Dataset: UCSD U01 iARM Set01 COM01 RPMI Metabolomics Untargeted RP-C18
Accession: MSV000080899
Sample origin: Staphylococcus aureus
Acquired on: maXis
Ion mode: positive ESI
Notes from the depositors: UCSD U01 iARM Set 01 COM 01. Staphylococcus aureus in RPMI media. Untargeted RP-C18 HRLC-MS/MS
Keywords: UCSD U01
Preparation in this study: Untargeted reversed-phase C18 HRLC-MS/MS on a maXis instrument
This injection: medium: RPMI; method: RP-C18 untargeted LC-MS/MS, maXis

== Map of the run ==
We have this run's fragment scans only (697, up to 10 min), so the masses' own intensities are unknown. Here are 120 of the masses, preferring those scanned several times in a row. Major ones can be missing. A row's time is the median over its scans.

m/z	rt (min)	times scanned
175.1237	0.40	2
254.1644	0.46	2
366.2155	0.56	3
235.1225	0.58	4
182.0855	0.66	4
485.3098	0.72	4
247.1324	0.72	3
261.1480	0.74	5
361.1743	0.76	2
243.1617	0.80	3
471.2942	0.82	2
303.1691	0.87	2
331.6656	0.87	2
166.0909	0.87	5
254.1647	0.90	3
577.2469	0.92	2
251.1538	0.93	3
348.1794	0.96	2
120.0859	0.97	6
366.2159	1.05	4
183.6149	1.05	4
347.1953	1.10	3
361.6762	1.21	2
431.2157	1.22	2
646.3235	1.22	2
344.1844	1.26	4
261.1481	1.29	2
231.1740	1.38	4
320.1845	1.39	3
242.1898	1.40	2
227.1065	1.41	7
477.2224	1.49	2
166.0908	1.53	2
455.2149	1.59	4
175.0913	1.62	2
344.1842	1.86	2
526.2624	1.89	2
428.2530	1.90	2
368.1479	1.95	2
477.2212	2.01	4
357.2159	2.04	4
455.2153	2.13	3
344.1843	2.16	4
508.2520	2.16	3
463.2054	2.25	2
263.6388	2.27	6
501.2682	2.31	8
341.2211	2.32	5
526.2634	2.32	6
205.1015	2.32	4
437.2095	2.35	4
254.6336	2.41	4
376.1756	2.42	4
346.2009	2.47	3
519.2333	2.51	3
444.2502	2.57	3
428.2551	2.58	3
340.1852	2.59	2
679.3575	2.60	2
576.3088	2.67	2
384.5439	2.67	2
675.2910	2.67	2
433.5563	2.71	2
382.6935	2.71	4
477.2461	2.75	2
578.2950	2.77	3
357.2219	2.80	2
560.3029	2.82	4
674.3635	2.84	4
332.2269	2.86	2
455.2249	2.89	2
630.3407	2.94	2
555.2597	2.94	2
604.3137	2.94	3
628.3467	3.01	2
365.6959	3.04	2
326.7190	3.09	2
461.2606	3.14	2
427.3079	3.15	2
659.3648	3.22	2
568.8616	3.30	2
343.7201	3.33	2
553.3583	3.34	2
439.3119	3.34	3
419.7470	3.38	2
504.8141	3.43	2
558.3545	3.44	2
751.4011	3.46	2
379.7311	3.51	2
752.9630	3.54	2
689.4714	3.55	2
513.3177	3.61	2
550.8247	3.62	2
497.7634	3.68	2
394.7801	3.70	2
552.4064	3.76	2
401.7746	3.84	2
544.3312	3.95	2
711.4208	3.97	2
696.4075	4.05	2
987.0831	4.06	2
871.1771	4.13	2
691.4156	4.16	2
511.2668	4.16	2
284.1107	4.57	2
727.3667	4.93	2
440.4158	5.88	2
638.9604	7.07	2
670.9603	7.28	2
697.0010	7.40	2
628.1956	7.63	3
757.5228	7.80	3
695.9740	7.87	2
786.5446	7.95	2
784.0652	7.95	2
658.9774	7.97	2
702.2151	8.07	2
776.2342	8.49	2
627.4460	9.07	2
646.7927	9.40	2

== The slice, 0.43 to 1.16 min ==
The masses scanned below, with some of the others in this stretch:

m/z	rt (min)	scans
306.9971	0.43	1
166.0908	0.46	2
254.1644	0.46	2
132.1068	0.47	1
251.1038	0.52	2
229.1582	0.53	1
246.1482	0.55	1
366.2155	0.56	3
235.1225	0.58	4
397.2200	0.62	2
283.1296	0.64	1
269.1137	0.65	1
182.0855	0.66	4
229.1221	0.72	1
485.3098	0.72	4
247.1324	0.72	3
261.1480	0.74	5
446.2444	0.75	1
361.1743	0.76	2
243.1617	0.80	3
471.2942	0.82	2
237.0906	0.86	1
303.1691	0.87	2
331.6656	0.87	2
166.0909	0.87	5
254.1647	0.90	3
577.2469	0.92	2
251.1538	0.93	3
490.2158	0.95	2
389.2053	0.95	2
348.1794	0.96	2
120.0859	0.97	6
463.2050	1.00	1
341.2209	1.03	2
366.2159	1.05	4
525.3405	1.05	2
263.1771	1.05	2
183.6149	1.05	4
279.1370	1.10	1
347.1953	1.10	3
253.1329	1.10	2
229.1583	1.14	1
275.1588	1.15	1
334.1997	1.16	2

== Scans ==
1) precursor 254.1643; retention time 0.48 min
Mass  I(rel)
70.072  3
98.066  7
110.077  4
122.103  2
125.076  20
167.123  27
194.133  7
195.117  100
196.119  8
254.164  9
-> Best ion formula, uncertain: C11H20N5O2+. This scan alone may not settle the call. Much of the strong signal is not assigned to this ion.

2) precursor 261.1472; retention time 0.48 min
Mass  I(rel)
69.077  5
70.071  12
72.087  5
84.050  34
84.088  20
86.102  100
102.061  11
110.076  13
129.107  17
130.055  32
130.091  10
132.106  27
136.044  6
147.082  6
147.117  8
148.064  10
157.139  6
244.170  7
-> Best ion formula, uncertain: C11H21N2O5+. This spectrum alone may not be enough to confirm it. Much of the strong signal is not assigned to this ion.

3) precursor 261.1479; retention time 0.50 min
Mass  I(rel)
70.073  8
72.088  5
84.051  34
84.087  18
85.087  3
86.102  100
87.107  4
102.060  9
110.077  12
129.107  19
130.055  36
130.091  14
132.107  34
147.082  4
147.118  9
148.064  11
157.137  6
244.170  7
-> Best ion formula, uncertain: C11H21N2O5+. This spectrum alone may not be enough to confirm it. Much of the strong signal is not assigned to this ion.

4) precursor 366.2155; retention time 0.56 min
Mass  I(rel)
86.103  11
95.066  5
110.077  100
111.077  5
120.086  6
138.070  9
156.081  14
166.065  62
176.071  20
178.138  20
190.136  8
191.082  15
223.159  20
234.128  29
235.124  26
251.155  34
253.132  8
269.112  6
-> Likely formula C17H27N5O4 ([M+H]+, ion C17H28N5O4+). This scan alone may not settle the call. Confidence 0.91.
Fragment ions:
m/z 156.081 C11H10N+
m/z 166.065 C12H8N+
m/z 176.071 C10H10NO2+
m/z 191.082 C10H11N2O2+
m/z 235.124 C16H15N2+
Structure candidates for C17H27N5O4 [M+H]+, most likely first:
CC(C)CC(N)C(=O)NC(Cc1cnc[nH]1)C(=O)N1CCCC1C(=O)O (42%)
CCC(C)C(N)C(=O)NC(Cc1cnc[nH]1)C(=O)N1CCCC1C(=O)O (10%)
not listed (48%)

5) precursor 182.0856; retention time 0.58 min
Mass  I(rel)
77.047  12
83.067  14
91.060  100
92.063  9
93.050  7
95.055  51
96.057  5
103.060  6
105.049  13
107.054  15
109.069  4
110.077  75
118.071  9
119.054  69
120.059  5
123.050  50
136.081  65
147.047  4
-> Neutral losses: CH2O2 to 136.081, C2H5NO2 to 107.054.

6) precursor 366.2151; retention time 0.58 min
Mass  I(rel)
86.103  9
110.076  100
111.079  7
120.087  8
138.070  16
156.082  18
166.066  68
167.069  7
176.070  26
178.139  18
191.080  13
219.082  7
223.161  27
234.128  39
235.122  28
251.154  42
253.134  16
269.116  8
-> Likely formula C17H27N5O4 ([M+H]+, ion C17H28N5O4+). This scan alone may not settle the call. Confidence 0.91.
Fragment ions:
m/z 156.082 C11H10N+
m/z 166.066 C12H8N+
m/z 253.134 C16H17N2O+
Structure candidates for C17H27N5O4 [M+H]+, most likely first:
CC(C)CC(N)C(=O)NC(Cc1cnc[nH]1)C(=O)N1CCCC1C(=O)O (42%)
CCC(C)C(N)C(=O)NC(Cc1cnc[nH]1)C(=O)N1CCCC1C(=O)O (10%)
not listed (48%)

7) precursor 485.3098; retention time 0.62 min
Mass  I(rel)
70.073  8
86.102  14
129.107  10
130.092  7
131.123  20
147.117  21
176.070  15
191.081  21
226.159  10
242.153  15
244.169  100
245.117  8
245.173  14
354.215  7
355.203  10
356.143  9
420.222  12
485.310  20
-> Likely formula C22H40N6O6 ([M+H]+, ion C22H41N6O6+). Confidence 0.74.
Fragment ions:
m/z 147.117 C11H15+
m/z 191.081 C10H11N2O2+
m/z 226.159 C16H20N+
m/z 242.153 C16H20NO+
m/z 244.169 C16H22NO+
m/z 485.310 C22H41N6O6+ precursor

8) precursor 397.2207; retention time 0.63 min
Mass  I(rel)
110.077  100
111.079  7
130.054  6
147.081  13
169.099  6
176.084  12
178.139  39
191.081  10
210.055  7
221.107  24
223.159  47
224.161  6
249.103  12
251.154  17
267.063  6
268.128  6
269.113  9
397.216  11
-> Best ion formula, uncertain: C17H29N6O5+.

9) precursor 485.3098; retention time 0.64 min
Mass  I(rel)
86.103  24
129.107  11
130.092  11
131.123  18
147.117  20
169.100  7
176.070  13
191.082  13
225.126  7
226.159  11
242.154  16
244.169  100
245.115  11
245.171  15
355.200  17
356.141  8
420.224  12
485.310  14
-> Likely formula C22H40N6O6 ([M+H]+, ion C22H41N6O6+). Confidence 0.75.
Fragment ions:
m/z 147.117 C11H15+
m/z 169.100 C13H13+
m/z 176.070 C10H10NO2+
m/z 191.082 C10H11N2O2+
m/z 226.159 C16H20N+
m/z 242.154 C16H20NO+
m/z 244.169 C16H22NO+
m/z 485.310 C22H41N6O6+ precursor

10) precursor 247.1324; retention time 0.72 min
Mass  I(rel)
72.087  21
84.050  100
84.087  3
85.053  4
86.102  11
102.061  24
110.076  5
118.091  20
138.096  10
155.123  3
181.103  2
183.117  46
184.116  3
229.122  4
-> Best ion formula, uncertain: C15H19O3+. This spectrum alone may not be enough to confirm it. Much of the strong signal is not assigned to this ion.

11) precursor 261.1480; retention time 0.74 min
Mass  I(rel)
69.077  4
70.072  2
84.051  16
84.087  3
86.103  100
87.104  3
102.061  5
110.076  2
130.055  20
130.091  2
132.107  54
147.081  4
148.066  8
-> Best ion formula, uncertain: C11H21N2O5+. This spectrum alone may not be enough to confirm it. Much of the strong signal is not assigned to this ion.

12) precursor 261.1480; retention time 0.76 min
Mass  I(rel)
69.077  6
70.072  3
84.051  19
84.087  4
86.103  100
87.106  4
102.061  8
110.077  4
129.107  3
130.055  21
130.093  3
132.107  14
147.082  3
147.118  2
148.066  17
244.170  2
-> Best ion formula, uncertain: C11H21N2O5+. This spectrum alone may not be enough to confirm it. Much of the strong signal is not assigned to this ion.

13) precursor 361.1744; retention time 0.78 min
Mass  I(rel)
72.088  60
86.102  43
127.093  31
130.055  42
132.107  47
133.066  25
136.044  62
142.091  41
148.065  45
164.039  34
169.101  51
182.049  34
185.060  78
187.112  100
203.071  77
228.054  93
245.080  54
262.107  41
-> Best ion formula, uncertain: C14H25N4O7+. Confidence 0.54.
Fragment ions:
m/z 133.066 C9H9O+
m/z 185.060 C12H9O2+
m/z 203.071 C12H11O3+
Structure candidates for C14H24N4O7 [M+H]+, most likely first:
Val-Asn-Glu, CC(C)C(N)C(=O)NC(CC(N)=O)C(=O)NC(CCC(=O)O)C(=O)O (28%)
not listed (72%)

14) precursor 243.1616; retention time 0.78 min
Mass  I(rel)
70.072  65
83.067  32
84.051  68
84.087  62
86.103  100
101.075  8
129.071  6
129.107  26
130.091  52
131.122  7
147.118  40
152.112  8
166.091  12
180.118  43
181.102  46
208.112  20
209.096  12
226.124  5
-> Best ion formula, uncertain: C13H23O4+. This spectrum alone may not be enough to confirm it. Much of the strong signal is not assigned to this ion.

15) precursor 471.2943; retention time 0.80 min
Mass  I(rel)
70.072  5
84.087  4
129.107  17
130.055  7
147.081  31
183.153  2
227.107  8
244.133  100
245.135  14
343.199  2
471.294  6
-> Best ion formula, uncertain: C21H39N6O6+. Confidence 0.80.
Fragment ions:
m/z 147.081 C10H11O+
m/z 227.107 C15H15O2+
m/z 244.133 C15H18NO2+
m/z 471.294 C21H39N6O6+ precursor

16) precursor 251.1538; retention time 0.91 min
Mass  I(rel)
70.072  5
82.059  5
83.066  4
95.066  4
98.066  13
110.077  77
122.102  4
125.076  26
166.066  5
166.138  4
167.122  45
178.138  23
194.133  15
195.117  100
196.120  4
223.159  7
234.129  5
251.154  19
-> Best ion formula, uncertain: C12H19N4O2+. This scan alone may not settle the call. Much of the strong signal is not assigned to this ion.

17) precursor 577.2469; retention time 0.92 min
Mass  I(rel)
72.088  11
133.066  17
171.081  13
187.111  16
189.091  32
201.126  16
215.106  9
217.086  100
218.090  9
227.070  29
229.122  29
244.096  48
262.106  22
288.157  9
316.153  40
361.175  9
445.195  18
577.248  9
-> Likely formula C22H36N6O12 ([M+H]+, ion C22H37N6O12+). This scan alone may not settle the call. Confidence 0.86.
Fragment ions:
m/z 133.066 C9H9O+
m/z 171.081 C12H11O+
m/z 187.111 C13H15O+
m/z 189.091 C12H13O2+
m/z 201.126 C14H17O+
m/z 217.086 C13H13O3+
m/z 244.096 C14H14NO3+
m/z 445.195 C18H29N4O9+
m/z 577.248 C22H37N6O12+ precursor

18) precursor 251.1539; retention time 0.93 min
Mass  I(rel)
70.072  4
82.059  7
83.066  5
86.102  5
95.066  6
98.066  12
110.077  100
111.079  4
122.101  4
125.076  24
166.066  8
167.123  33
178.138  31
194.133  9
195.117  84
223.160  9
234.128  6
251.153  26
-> Best ion formula, uncertain: C12H19N4O2+. This scan alone may not settle the call. Much of the strong signal is not assigned to this ion.

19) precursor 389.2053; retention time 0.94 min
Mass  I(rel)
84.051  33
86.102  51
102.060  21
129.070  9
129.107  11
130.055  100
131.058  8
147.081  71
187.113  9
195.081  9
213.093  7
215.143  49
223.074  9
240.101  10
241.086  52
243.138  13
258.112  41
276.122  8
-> Likely formula C16H28N4O7 ([M+H]+, ion C16H29N4O7+). Confidence 0.79.
Fragment ions:
m/z 129.070 C10H9+
m/z 147.081 C10H11O+
m/z 187.113 C13H15O+
m/z 195.081 C14H11O+
m/z 213.093 C14H13O2+
m/z 240.101 C15H14NO2+
m/z 258.112 C15H16NO3+

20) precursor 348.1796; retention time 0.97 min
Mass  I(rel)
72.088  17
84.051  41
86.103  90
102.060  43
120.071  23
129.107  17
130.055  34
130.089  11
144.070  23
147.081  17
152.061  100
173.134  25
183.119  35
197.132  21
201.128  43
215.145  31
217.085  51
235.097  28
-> Best ion formula, uncertain: C14H26N3O7+. This spectrum alone may not be enough to confirm it. Much of the strong signal is not assigned to this ion.

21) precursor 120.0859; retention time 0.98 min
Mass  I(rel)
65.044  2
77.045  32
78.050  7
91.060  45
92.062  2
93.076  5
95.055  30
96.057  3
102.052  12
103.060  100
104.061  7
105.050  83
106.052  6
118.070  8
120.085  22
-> Best ion formula, uncertain: C5H14NS+. This spectrum alone may not be enough to confirm it. Much of the strong signal is not assigned to this ion.

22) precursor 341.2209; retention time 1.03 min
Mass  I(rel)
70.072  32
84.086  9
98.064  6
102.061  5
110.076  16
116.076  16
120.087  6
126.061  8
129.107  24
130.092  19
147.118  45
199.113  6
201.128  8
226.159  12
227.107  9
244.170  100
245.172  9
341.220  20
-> Likely prolylprolyllysine, NCCCCC(NC(=O)C1CCCN1C(=O)C1CCCN1)C(=O)O or a close isomer (C16H28N4O4, [M+H]+). Confidence 0.79.
Fragment ions:
m/z 147.118 C11H15+
m/z 199.113 C14H15O+
m/z 201.128 C14H17O+
m/z 341.220 C16H29N4O4+ precursor
Structure candidates for C16H28N4O4 [M+H]+, most likely first:
prolylprolyllysine, NCCCCC(NC(=O)C1CCCN1C(=O)C1CCCN1)C(=O)O (37%)
not listed (63%)

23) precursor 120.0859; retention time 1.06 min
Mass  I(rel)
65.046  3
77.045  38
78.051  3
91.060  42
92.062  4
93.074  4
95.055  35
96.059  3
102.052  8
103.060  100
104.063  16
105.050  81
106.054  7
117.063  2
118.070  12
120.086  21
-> Best ion formula, uncertain: C5H14NS+. This spectrum alone may not be enough to confirm it. Much of the strong signal is not assigned to this ion.

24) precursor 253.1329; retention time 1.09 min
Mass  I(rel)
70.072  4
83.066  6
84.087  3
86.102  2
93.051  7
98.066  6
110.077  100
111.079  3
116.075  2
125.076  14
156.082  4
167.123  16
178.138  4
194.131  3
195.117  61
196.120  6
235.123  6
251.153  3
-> Best ion formula, uncertain: C11H17N4O3+. This spectrum alone may not be enough to confirm it. Much of the strong signal is not assigned to this ion.

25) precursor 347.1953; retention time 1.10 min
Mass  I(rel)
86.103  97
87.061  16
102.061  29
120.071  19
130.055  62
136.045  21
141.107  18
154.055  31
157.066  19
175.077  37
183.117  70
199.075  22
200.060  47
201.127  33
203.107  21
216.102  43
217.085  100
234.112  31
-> Best ion formula, uncertain: C14H27N4O6+. This spectrum alone may not be enough to confirm it.

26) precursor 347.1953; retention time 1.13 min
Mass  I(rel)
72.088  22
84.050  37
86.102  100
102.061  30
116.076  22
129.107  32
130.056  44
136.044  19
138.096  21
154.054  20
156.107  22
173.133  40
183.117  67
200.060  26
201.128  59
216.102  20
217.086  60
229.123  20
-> Best ion formula, uncertain: C14H27N4O6+. This spectrum alone may not be enough to confirm it.

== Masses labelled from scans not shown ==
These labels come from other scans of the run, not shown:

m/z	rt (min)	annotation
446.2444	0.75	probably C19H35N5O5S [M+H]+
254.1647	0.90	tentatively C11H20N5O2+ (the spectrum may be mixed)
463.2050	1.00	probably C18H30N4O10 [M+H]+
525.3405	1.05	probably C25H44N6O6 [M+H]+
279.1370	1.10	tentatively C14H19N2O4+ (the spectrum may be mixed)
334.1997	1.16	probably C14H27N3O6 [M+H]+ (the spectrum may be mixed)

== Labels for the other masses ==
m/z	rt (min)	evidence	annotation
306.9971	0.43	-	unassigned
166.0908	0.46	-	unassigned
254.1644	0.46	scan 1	tentatively C11H20N5O2+ (the spectrum may be mixed)
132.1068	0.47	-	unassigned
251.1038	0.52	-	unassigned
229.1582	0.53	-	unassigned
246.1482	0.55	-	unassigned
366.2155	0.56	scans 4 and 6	probably C17H27N5O4 [M+H]+
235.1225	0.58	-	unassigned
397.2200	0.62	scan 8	tentatively C17H29N6O5+
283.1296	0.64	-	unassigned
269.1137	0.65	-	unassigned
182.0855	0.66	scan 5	unassigned
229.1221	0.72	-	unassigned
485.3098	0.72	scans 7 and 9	probably C22H40N6O6 [M+H]+
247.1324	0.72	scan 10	tentatively C15H19O3+ (the spectrum may be mixed)
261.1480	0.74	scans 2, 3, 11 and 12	tentatively C11H21N2O5+ (the spectrum may be mixed)
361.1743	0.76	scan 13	tentatively C14H25N4O7+
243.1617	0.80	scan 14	tentatively C13H23O4+ (the spectrum may be mixed)
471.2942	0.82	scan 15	tentatively C21H39N6O6+
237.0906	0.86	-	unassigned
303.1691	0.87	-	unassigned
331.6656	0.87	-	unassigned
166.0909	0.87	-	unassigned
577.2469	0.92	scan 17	probably C22H36N6O12 [M+H]+
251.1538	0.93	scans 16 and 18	tentatively C12H19N4O2+ (the spectrum may be mixed)
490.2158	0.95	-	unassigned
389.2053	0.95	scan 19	probably C16H28N4O7 [M+H]+
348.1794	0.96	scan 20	tentatively C14H26N3O7+ (the spectrum may be mixed)
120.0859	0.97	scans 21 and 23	tentatively C5H14NS+ (the spectrum may be mixed)
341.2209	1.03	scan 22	likely prolylprolyllysine or an isomer, C16H28N4O4 [M+H]+
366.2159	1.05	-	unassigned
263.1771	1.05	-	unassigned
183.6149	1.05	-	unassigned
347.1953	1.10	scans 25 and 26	tentatively C14H27N4O6+
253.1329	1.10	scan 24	tentatively C11H17N4O3+ (the spectrum may be mixed)
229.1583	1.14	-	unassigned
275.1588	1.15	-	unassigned